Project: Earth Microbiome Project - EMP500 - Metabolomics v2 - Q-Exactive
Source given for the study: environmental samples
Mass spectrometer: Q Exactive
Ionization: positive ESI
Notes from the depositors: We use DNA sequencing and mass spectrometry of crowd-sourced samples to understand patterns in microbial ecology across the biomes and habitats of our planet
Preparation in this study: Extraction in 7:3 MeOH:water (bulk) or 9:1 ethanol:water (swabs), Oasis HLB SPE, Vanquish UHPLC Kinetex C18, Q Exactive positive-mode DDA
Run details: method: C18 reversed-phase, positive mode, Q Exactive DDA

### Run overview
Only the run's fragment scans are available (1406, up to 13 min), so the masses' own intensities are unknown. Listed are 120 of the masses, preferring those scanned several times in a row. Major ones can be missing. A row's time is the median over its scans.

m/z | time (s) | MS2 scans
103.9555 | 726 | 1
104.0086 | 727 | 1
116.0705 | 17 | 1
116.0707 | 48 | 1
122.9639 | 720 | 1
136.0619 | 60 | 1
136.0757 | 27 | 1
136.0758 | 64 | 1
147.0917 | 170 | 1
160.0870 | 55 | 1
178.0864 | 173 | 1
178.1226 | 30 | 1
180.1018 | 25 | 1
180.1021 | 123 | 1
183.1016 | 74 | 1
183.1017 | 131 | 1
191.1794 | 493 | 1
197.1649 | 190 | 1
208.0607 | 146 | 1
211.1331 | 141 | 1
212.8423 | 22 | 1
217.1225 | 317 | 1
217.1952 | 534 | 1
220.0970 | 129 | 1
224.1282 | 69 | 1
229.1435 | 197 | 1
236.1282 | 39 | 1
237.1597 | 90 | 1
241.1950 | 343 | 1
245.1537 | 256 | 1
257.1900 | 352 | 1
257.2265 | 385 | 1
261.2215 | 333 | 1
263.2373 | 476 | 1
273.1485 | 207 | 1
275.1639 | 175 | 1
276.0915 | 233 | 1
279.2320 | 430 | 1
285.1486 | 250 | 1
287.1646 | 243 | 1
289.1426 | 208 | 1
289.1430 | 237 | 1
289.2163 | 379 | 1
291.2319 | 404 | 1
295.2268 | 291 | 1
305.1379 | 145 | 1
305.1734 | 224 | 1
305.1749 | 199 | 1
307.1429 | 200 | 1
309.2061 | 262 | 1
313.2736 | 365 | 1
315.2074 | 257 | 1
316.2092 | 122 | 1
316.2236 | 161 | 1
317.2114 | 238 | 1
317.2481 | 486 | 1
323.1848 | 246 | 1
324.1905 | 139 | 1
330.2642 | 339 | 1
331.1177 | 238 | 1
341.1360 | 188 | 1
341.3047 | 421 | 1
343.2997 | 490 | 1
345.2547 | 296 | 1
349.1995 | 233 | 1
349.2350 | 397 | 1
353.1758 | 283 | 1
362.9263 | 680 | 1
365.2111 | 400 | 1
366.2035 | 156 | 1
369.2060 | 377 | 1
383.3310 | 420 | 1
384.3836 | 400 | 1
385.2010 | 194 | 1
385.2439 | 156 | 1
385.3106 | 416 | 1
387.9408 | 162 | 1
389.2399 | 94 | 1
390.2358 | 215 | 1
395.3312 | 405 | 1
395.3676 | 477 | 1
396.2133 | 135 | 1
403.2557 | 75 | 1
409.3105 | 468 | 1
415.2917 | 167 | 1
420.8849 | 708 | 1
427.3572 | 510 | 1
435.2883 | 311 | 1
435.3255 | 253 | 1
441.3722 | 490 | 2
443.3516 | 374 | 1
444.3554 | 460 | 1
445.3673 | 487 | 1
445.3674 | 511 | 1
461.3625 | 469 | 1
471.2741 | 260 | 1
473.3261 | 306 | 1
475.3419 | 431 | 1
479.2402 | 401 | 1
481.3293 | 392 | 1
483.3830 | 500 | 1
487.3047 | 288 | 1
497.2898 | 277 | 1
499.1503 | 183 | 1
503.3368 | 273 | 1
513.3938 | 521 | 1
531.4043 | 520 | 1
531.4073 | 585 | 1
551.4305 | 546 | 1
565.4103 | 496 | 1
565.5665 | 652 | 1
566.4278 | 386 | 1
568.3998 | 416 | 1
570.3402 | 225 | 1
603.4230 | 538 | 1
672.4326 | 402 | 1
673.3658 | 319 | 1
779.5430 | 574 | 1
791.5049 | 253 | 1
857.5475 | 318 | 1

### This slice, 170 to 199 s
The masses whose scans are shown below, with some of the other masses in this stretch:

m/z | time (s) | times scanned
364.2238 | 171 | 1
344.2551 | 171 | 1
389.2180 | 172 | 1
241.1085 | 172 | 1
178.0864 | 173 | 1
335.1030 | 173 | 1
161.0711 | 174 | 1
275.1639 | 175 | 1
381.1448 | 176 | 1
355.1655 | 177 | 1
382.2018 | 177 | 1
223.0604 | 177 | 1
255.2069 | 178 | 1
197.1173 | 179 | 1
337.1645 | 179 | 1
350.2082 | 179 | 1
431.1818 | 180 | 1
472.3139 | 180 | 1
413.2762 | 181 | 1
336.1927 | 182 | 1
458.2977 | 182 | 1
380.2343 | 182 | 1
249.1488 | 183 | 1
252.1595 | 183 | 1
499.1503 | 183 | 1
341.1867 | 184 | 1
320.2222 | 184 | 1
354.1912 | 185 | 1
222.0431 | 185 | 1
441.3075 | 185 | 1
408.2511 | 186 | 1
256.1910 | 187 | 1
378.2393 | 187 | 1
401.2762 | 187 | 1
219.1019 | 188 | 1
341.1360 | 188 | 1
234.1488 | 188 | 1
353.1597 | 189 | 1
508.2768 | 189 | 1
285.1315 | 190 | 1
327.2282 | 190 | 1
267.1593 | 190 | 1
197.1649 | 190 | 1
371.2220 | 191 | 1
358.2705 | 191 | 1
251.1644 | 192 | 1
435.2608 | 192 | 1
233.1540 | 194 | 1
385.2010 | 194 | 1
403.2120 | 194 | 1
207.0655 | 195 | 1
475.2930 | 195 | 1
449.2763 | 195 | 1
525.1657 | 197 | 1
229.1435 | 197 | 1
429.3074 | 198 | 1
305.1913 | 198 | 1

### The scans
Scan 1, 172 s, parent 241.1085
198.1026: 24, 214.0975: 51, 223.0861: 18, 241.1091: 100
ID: Tentative composition C13H13N4O+. Estimated probability 0.57.
Peak assignments: 198.1026 = C12H12N3+ loss of HNCO | 214.0975 = C12H12N3O+ loss of HCN | 241.1091 = C13H13N4O+ (precursor)

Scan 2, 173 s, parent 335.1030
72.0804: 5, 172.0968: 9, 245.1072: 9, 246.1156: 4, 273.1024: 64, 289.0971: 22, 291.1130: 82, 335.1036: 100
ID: C19H15N2O4+; most likely C19H14N2O4 as [M+H]+. No structure assigned. Estimated probability 0.82.
Peak assignments: 245.1072 = C17H13N2+ loss of C2H2O4 | 273.1024 = C18H13N2O+ loss of CH2O3 | 289.0971 = C18H13N2O2+ loss of CH2O2 | 291.1130 = C18H15N2O2+ loss of CO2 | 335.1036 = C19H15N2O4+ (precursor)
Candidates for C19H14N2O4 [M+H]+, with the chance of each: CC1(O)C(=O)OCc2c1cc1n(c2=O)Cc2cc3ccccc3nc2-1, p=6% | O=C1CC(O)c2cc3n(c(=O)c2CO1)Cc1cc2ccccc2nc1-3, p=4% | something else, p=90%

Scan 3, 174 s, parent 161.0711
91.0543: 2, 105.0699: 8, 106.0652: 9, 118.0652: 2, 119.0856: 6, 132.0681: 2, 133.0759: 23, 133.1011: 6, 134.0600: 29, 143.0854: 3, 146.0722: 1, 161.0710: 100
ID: C9H9N2O+; most likely C9H8N2O as [M+H]+. No structure assigned. Estimated probability 0.95.
Peak assignments: 91.0543 = C7H7+ loss of C2H2N2O | 105.0699 = C8H9+ loss of CN2O | 106.0652 = C7H8N+ loss of C2HNO | 118.0652 = C8H8N+ loss of HNCO | 133.0759 = C8H9N2+ loss of CO | 134.0600 = C8H8NO+ loss of HCN | 161.0710 = C9H9N2O+ (precursor)

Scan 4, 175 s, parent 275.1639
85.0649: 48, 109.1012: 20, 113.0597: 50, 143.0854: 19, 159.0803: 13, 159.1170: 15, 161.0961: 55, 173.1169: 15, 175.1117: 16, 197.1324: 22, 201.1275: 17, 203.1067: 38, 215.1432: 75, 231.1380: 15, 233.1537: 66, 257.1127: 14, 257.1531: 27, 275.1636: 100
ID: The ion is C17H23O3+. Estimated probability 0.98.
Peak assignments: 85.0649 = C5H9O+ | 109.1012 = C8H13+ | 113.0597 = C6H9O2+ | 143.0854 = C11H11+ | 159.0803 = C11H11O+ | 161.0961 = C11H13O+ | 175.1117 = C12H15O+ | 197.1324 = C15H17+ loss of C2H6O3 | 201.1275 = C14H17O+ loss of C3H6O2 | 203.1067 = C13H15O2+ loss of C4H8O | 215.1432 = C15H19O+ loss of C2H4O2 | 231.1380 = C15H19O2+ loss of C2H4O | 233.1537 = C15H21O2+ loss of C2H2O | 257.1531 = C17H21O2+ loss of H2O | 275.1636 = C17H23O3+ (precursor)

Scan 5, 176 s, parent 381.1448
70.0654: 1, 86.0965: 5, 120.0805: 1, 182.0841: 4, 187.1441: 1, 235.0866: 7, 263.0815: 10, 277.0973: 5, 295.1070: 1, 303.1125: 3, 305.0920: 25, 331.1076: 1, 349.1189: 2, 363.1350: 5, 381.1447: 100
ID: C21H21N2O5+; most likely C21H20N2O5 as [M+H]+. No structure assigned. Estimated probability 0.82.
Peak assignments: 70.0654 = C4H8N+ | 86.0965 = C5H12N+ | 120.0805 = C8H10N+ | 182.0841 = C12H10N2+• | 235.0866 = C15H11N2O+ | 263.0815 = C16H11N2O2+ | 277.0973 = C17H13N2O2+ | 295.1070 = C17H15N2O3+ loss of C4H6O2 | 303.1125 = C19H15N2O2+ loss of C2H6O3 | 305.0920 = C18H13N2O3+ loss of C3H8O2 | 331.1076 = C20H15N2O3+ | 349.1189 = C20H17N2O4+ loss of CH4O | 363.1350 = C21H19N2O4+ loss of H2O | 381.1447 = C21H21N2O5+ (precursor)

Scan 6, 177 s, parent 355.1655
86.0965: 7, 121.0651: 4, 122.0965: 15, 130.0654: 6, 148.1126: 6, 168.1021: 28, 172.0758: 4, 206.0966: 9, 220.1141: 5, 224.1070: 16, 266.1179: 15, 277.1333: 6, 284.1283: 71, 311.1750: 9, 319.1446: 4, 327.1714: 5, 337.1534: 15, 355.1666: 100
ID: Tentative composition C20H23N2O4+. Estimated probability 0.78.
Peak assignments: 86.0965 = C5H12N+ | 121.0651 = C8H9O+ | 122.0965 = C8H12N+ | 130.0654 = C9H8N+ | 148.1126 = C10H14N+ | 168.1021 = C9H14NO2+ | 172.0758 = C11H10NO+ | 206.0966 = C15H12N+ | 224.1070 = C15H14NO+ | 266.1179 = C17H16NO2+ loss of C3H7NO2 | 277.1333 = C18H17N2O+ loss of C2H6O3 | 284.1283 = C17H18NO3+ loss of C3H5NO | 311.1750 = C19H23N2O2+ loss of CO2 | 319.1446 = C20H19N2O2+ loss of 2 H2O | 327.1714 = C19H23N2O3+ loss of CO | 355.1666 = C20H23N2O4+ (precursor)

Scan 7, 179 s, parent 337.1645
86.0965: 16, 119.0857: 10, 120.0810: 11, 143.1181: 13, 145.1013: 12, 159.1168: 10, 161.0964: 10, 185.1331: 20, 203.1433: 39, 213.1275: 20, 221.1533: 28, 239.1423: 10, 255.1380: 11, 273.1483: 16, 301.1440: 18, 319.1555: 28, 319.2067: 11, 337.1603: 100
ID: Mass differences fit 2 H2O to 301.1440, CH2O2 + H2O to 273.1483. Small ions: 143.1181 C7H15N2O+, 120.0810 C8H10N+, 119.0857 C9H11+, 86.0965 C5H12N+. Commonly read as 120.0810 (phenylalanine immonium), 86.0965 (leucine or isoleucine immonium), though other structures fit.

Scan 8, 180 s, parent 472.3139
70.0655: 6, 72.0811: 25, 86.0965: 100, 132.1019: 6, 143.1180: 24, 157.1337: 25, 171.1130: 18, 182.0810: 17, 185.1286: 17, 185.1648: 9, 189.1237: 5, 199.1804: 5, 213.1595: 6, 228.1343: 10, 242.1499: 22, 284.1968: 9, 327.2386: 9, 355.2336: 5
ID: C22H42N5O6+; most likely C22H41N5O6 as [M+H]+. No structure assigned. Estimated probability 0.92.
Peak assignments: 70.0655 = C4H8N+ | 72.0811 = C4H10N+ | 86.0965 = C5H12N+ | 132.1019 = C6H14NO2+ | 143.1180 = C7H15N2O+ | 157.1337 = C8H17N2O+ | 171.1130 = C8H15N2O2+ | 182.0810 = C9H12NO3+ | 185.1286 = C9H17N2O2+ | 185.1648 = C10H21N2O+ | 189.1237 = C8H17N2O3+ | 199.1804 = C11H23N2O+ | 213.1595 = C11H21N2O2+ | 228.1343 = C10H18N3O3+ | 242.1499 = C11H20N3O3+ | 284.1968 = C14H26N3O3+ | 327.2386 = C16H31N4O3+ | 355.2336 = C17H31N4O4+

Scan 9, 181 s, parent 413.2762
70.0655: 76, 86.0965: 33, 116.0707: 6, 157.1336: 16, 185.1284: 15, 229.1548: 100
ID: C20H37N4O5+; most likely C20H36N4O5 as [M+H]+. No structure assigned. Estimated probability 0.97. Likely class: Polypeptides.
Peak assignments: 70.0655 = C4H8N+ | 86.0965 = C5H12N+ | 116.0707 = C5H10NO2+ | 157.1336 = C8H17N2O+ | 185.1284 = C9H17N2O2+ | 229.1548 = C11H21N2O3+

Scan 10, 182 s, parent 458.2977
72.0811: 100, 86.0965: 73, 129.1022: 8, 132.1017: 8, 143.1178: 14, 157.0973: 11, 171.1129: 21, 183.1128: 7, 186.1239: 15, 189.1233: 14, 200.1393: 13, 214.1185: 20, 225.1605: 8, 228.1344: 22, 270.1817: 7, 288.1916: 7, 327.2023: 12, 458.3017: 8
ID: C21H40N5O6+; most likely C21H39N5O6 as [M+H]+. No structure assigned. Estimated probability 0.97. Likely class: Polypeptides.
Peak assignments: 72.0811 = C4H10N+ | 86.0965 = C5H12N+ | 129.1022 = C6H13N2O+ | 132.1017 = C6H14NO2+ | 143.1178 = C7H15N2O+ | 157.0973 = C7H13N2O2+ | 171.1129 = C8H15N2O2+ | 183.1128 = C9H15N2O2+ | 186.1239 = C8H16N3O2+ | 189.1233 = C8H17N2O3+ | 200.1393 = C9H18N3O2+ | 214.1185 = C9H16N3O3+ | 225.1605 = C12H21N2O2+ | 228.1344 = C10H18N3O3+ | 270.1817 = C13H24N3O3+ | 288.1916 = C13H26N3O4+ | 327.2023 = C15H27N4O4+ | 458.3017 = C21H40N5O6+ (precursor)

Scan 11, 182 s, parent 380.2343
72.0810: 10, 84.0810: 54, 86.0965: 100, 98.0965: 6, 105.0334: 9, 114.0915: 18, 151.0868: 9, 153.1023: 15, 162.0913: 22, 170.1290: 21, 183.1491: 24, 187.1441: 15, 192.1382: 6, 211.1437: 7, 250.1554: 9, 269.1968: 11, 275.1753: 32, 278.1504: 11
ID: Small ions: 170.1290 C8H16N3O+, 153.1023 C8H13N2O+, 151.0868 C8H11N2O+, 114.0915 C6H12NO+, 98.0965 C6H12N+, 86.0965 C5H12N+, 84.0810 C5H10N+, 72.0810 C4H10N+. Commonly read as 86.0965 (leucine or isoleucine immonium), 84.0810 (lysine or pipecolate immonium), though other structures fit.

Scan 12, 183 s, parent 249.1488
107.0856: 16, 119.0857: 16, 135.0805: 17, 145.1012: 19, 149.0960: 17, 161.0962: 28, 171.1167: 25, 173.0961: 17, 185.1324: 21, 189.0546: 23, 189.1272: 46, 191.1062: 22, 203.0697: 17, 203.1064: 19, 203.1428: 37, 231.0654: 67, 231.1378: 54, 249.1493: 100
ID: Mass differences fit H2O to 231.1378, CH2O2 to 203.1428, C2H4O2 to 189.1272, CH2O2 + H2O to 185.1324. Small ions: 171.1167 C13H15+, 149.0960 C10H13O+, 135.0805 C9H11O+, 119.0857 C9H11+, 107.0856 C8H11+.

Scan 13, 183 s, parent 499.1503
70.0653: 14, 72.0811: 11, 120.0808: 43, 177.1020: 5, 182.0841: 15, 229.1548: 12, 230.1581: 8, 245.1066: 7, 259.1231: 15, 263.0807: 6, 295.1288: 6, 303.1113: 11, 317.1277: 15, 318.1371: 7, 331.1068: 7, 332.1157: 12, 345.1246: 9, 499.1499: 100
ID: Tentative formulas, best first: C28H23N2O7+, score 0.60. The first would be C28H22N2O7 as [M+H]+. Under C28H23N2O7+: assigned product ions: 345.1246 C21H17N2O3+, 331.1068 C20H15N2O3+, 317.1277 C20H17N2O2+, 263.0807 C16H11N2O2+, 259.1231 C18H15N2+, 245.1066 C17H13N2+, 177.1020 C10H13N2O+, 120.0808 C8H10N+, 72.0811 C4H10N+, 70.0653 C4H8N+.

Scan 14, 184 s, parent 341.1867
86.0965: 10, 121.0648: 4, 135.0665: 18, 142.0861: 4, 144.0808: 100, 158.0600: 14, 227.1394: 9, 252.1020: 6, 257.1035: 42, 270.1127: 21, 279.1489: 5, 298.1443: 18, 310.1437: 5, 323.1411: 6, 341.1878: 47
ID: Small ions: 144.0808 C10H10N+, 135.0665 C6H7N4+, 86.0965 C5H12N+.

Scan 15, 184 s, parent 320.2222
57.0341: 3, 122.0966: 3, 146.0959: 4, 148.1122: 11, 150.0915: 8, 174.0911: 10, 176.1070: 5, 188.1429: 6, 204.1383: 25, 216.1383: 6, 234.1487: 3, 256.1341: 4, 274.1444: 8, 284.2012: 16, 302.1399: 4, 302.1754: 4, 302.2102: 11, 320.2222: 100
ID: C19H30NO3+; most likely C19H29NO3 as [M+H]+. No structure assigned. Estimated probability 0.82.
Peak assignments: 57.0341 = C3H5O+ | 122.0966 = C8H12N+ | 146.0959 = C10H12N+ | 148.1122 = C10H14N+ | 150.0915 = C9H12NO+ | 174.0911 = C11H12NO+ | 176.1070 = C11H14NO+ | 188.1429 = C13H18N+ | 204.1383 = C13H18NO+ | 216.1383 = C14H18NO+ | 234.1487 = C14H20NO2+ loss of C5H10O | 284.2012 = C19H26NO+ loss of 2 H2O | 320.2222 = C19H30NO3+ (precursor)

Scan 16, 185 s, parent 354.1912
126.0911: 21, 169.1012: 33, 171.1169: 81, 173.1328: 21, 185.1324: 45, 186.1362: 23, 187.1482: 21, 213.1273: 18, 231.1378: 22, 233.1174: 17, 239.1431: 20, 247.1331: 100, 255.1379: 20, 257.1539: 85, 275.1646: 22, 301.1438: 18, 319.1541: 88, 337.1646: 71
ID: The ion is C18H28NO6+. Estimated probability 1.00.
Peak assignments: 169.1012 = C13H13+ | 171.1169 = C13H15+ | 185.1324 = C14H17+ | 187.1482 = C14H19+ | 213.1273 = C15H17O+ | 231.1378 = C15H19O2+ | 233.1174 = C14H17O3+ | 239.1431 = C17H19O+ | 247.1331 = C15H19O3+ | 255.1379 = C17H19O2+ | 257.1539 = C17H21O2+ | 275.1646 = C17H23O3+ loss of CH5NO3 | 301.1438 = C18H21O4+ loss of 2 H2O + NH3 | 319.1541 = C18H23O5+ loss of H2O + NH3 | 337.1646 = C18H25O6+ loss of NH3

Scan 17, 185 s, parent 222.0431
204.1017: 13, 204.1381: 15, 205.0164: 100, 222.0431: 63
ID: Mass differences fit NH3 to 205.0164. Tentative formulas, best first: C7H12NO5S+, score 0.59. The first would be C7H11NO5S as [M+H]+.

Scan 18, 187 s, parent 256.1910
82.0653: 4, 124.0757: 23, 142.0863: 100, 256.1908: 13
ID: The ion is C14H26NO3+. Estimated probability 0.98.
Peak assignments: 82.0653 = C5H8N+ | 124.0757 = C7H10NO+ | 142.0863 = C7H12NO2+ | 256.1908 = C14H26NO3+ (precursor)

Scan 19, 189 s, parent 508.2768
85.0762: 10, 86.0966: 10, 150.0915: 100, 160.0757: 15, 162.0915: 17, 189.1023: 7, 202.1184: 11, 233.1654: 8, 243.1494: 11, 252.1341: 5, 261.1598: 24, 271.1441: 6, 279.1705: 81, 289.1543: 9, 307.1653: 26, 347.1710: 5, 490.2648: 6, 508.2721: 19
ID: Tentative composition C24H38N5O7+. Estimated probability 0.77.
Peak assignments: 85.0762 = C4H9N2+ | 86.0966 = C5H12N+ | 150.0915 = C9H12NO+ | 160.0757 = C10H10NO+ | 162.0915 = C10H12NO+ | 189.1023 = C11H13N2O+ | 202.1184 = C8H16N3O3+ | 233.1654 = C14H21N2O+ | 243.1494 = C15H19N2O+ | 252.1341 = C12H18N3O3+ | 261.1598 = C15H21N2O2+ | 271.1441 = C16H19N2O2+ | 279.1705 = C15H23N2O3+ | 289.1543 = C16H21N2O3+ | 307.1653 = C16H23N2O4+ | 347.1710 = C17H23N4O4+ | 490.2648 = C24H36N5O6+ loss of H2O | 508.2721 = C24H38N5O7+ (precursor)

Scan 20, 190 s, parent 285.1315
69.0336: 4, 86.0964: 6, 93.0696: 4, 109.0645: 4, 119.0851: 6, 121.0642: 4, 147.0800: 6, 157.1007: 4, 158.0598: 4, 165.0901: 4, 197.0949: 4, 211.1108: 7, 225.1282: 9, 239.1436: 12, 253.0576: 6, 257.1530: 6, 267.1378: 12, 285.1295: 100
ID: Small ions: 157.1007 C12H13+, 147.0800 C10H11O+, 119.0851 C9H11+, 109.0645 C7H9O+, 93.0696 C7H9+, 86.0964 C5H12N+, 69.0336 C4H5O+. Commonly read as 86.0964 (leucine or isoleucine immonium), though other structures fit.

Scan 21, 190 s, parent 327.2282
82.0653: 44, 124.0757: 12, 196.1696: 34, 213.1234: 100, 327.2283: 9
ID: Tentative composition C17H31N2O4+. This ion alone may not settle the call. Estimated probability 0.74.
Peak assignments: 82.0653 = C5H8N+ | 124.0757 = C7H10NO+ | 196.1696 = C12H22NO+ | 213.1234 = C10H17N2O3+ | 327.2283 = C17H31N2O4+ (precursor)

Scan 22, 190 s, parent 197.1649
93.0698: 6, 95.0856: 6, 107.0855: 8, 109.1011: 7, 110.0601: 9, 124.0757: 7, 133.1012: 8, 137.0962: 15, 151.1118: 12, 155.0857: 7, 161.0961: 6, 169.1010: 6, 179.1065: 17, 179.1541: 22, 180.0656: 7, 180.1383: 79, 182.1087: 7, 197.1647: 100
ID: Tentative composition C11H21N2O+. Estimated probability 0.88.
Peak assignments: 93.0698 = C7H9+ | 95.0856 = C7H11+ | 107.0855 = C8H11+ loss of C3H10N2O | 109.1011 = C8H13+ loss of C3H8N2O | 110.0601 = C6H8NO+ loss of C5H13N | 124.0757 = C7H10NO+ loss of C4H11N | 137.0962 = C9H13O+ loss of C2H8N2 | 151.1118 = C10H15O+ loss of CH6N2 | 179.1541 = C11H19N2+ loss of H2O | 180.1383 = C11H18NO+ loss of NH3 | 197.1647 = C11H21N2O+ (precursor)

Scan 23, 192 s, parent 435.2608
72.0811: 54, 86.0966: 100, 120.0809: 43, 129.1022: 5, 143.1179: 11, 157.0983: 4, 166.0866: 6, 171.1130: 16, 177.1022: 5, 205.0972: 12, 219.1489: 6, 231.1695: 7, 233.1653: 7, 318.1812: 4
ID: C22H35N4O5+; most likely C22H34N4O5 as [M+H]+. No structure assigned. Estimated probability 0.94. Likely class: Polypeptides.
Peak assignments: 72.0811 = C4H10N+ | 86.0966 = C5H12N+ | 120.0809 = C8H10N+ | 129.1022 = C6H13N2O+ | 143.1179 = C7H15N2O+ | 166.0866 = C9H12NO2+ | 171.1130 = C8H15N2O2+ | 177.1022 = C10H13N2O+ | 205.0972 = C11H13N2O2+ | 219.1489 = C13H19N2O+ | 231.1695 = C11H23N2O3+ | 233.1653 = C14H21N2O+ | 318.1812 = C17H24N3O3+
Candidates for C22H34N4O5 [M+H]+, with the chance of each: CC(C)CC(NC(=O)CNC(=O)C(N)C(C)C)C(=O)NC(Cc1ccccc1)C(=O)O (in silico), p=14% | something else, p=86%

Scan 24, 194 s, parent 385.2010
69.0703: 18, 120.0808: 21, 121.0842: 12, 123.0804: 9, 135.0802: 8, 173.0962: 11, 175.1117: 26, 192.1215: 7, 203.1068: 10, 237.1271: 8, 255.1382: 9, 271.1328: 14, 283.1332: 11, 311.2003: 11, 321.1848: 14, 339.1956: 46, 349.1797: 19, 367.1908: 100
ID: The ion is best explained as C23H29O5+.
Peak assignments: 69.0703 = C5H9+ | 123.0804 = C8H11O+ | 135.0802 = C9H11O+ | 173.0962 = C12H13O+ | 175.1117 = C12H15O+ | 203.1068 = C13H15O2+ | 237.1271 = C17H17O+ | 255.1382 = C17H19O2+ | 271.1328 = C17H19O3+ | 283.1332 = C18H19O3+ | 311.2003 = C21H27O2+ loss of C2H2O3 | 321.1848 = C22H25O2+ loss of CH2O2 + H2O | 339.1956 = C22H27O3+ loss of CH2O2 | 349.1797 = C23H25O3+ loss of 2 H2O | 367.1908 = C23H27O4+ loss of H2O

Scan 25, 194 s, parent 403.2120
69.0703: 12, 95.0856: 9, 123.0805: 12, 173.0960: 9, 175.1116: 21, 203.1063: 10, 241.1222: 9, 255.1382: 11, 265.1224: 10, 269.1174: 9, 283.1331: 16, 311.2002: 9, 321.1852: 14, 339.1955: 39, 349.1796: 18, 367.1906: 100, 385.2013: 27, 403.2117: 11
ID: The ion is C23H31O6+. Estimated probability 0.98.
Peak assignments: 69.0703 = C5H9+ | 95.0856 = C7H11+ | 123.0805 = C8H11O+ | 173.0960 = C12H13O+ | 175.1116 = C12H15O+ | 203.1063 = C13H15O2+ | 241.1222 = C16H17O2+ | 255.1382 = C17H19O2+ | 269.1174 = C17H17O3+ | 283.1331 = C18H19O3+ | 311.2002 = C21H27O2+ loss of C2H4O4 | 321.1852 = C22H25O2+ | 339.1955 = C22H27O3+ loss of CH2O2 + H2O | 349.1796 = C23H25O3+ loss of 3 H2O | 367.1906 = C23H27O4+ loss of 2 H2O | 385.2013 = C23H29O5+ loss of H2O | 403.2117 = C23H31O6+ (precursor)

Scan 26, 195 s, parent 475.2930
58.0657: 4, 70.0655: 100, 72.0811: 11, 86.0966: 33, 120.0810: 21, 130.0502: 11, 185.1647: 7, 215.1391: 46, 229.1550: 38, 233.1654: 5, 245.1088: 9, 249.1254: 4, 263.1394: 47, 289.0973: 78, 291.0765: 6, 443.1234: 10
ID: Small ions: 130.0502 C5H8NO3+, 120.0810 C8H10N+, 86.0966 C5H12N+, 72.0811 C4H10N+, 70.0655 C4H8N+. Commonly read as 120.0810 (phenylalanine immonium), 86.0966 (leucine or isoleucine immonium), 70.0655 (proline immonium), though other structures fit.

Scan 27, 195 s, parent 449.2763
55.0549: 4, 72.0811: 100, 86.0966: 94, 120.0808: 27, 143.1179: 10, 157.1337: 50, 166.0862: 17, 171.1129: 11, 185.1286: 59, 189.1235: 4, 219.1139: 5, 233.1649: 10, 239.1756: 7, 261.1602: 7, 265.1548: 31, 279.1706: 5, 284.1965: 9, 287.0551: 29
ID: C23H37N4O5+; most likely C23H36N4O5 as [M+H]+. No structure assigned. Estimated probability 0.98. Likely class: Polypeptides.
Peak assignments: 55.0549 = C4H7+ | 72.0811 = C4H10N+ | 86.0966 = C5H12N+ | 120.0808 = C8H10N+ | 143.1179 = C7H15N2O+ | 157.1337 = C8H17N2O+ | 166.0862 = C9H12NO2+ | 171.1129 = C8H15N2O2+ | 185.1286 = C9H17N2O2+ | 189.1235 = C8H17N2O3+ | 233.1649 = C14H21N2O+ | 239.1756 = C13H23N2O2+ | 261.1602 = C15H21N2O2+ | 265.1548 = C14H21N2O3+ | 279.1706 = C15H23N2O3+ | 284.1965 = C14H26N3O3+

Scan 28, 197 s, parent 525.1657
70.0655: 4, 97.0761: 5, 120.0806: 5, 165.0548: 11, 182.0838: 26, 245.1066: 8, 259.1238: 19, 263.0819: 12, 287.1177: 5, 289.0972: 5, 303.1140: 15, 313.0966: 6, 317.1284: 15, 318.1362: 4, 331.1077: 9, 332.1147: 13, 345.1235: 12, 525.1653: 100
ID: Tentative composition C30H25N2O7+. Estimated probability 0.53.
Peak assignments: 70.0655 = C4H8N+ | 97.0761 = C5H9N2+ | 120.0806 = C8H10N+ | 165.0548 = C9H9O3+ | 182.0838 = C12H10N2+• | 245.1066 = C17H13N2+ | 259.1238 = C18H15N2+ | 263.0819 = C16H11N2O2+ | 287.1177 = C19H15N2O+ | 289.0972 = C18H13N2O2+ | 303.1140 = C19H15N2O2+ | 313.0966 = C20H13N2O2+ | 317.1284 = C20H17N2O2+ | 318.1362 = C20H18N2O2+• | 331.1077 = C20H15N2O3+ | 332.1147 = C20H16N2O3+• | 345.1235 = C21H17N2O3+ | 525.1653 = C30H25N2O7+ (precursor)

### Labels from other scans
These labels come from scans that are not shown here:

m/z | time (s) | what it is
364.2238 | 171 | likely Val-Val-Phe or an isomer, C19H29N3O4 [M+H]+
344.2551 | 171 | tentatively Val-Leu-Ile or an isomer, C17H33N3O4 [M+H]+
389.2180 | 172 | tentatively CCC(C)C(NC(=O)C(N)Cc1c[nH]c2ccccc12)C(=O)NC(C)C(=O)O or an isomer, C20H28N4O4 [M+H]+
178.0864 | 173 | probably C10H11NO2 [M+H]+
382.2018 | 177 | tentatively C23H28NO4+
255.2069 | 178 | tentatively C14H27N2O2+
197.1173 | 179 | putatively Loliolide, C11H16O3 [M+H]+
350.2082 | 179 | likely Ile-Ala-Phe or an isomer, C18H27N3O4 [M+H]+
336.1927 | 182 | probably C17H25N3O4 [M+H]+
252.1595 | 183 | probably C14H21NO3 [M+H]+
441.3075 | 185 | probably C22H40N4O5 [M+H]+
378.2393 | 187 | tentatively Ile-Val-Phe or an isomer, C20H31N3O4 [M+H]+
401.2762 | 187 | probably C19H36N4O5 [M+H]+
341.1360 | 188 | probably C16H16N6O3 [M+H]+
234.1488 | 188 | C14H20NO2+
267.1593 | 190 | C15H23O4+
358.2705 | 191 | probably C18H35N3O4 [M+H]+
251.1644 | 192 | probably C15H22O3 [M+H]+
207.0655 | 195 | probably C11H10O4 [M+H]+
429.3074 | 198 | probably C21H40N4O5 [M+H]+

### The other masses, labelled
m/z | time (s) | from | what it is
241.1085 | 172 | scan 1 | tentatively C13H13N4O+
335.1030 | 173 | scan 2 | probably C19H14N2O4 [M+H]+
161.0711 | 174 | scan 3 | probably C9H8N2O [M+H]+
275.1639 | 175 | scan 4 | C17H23O3+
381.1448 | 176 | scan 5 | probably C21H20N2O5 [M+H]+
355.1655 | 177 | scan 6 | tentatively C20H23N2O4+
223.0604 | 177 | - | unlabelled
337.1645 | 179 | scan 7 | unlabelled
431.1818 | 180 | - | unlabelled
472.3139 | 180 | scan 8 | probably C22H41N5O6 [M+H]+
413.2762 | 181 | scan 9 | probably C20H36N4O5 [M+H]+
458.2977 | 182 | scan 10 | probably C21H39N5O6 [M+H]+
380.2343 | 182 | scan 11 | unlabelled
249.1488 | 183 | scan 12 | unlabelled
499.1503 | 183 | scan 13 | unlabelled
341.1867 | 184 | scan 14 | unlabelled
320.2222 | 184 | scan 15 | probably C19H29NO3 [M+H]+
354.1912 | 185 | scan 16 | C18H28NO6+
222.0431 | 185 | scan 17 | unlabelled
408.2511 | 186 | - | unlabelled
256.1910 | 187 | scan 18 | C14H26NO3+
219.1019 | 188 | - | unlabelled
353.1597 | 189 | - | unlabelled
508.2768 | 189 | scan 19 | tentatively C24H38N5O7+
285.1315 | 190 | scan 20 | unlabelled
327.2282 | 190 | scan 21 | tentatively C17H31N2O4+
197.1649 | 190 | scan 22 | tentatively C11H21N2O+
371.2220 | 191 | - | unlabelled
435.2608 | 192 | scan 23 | probably C22H34N4O5 [M+H]+
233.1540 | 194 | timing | probably [M+H-H2O]+ of the molecule that gives 251.1644 (C15H22O3)
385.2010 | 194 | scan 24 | C23H29O5+
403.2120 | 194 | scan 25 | C23H31O6+
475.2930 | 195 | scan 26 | unlabelled
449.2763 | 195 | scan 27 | probably C23H36N4O5 [M+H]+
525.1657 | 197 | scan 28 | tentatively C30H25N2O7+
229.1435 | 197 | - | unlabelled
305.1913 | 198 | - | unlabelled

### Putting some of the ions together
- At 192 s, 2 masses probably come from one molecule, C15H22O3: 251.1644 [M+H]+ and 233.1540 [M+H-H2O]+.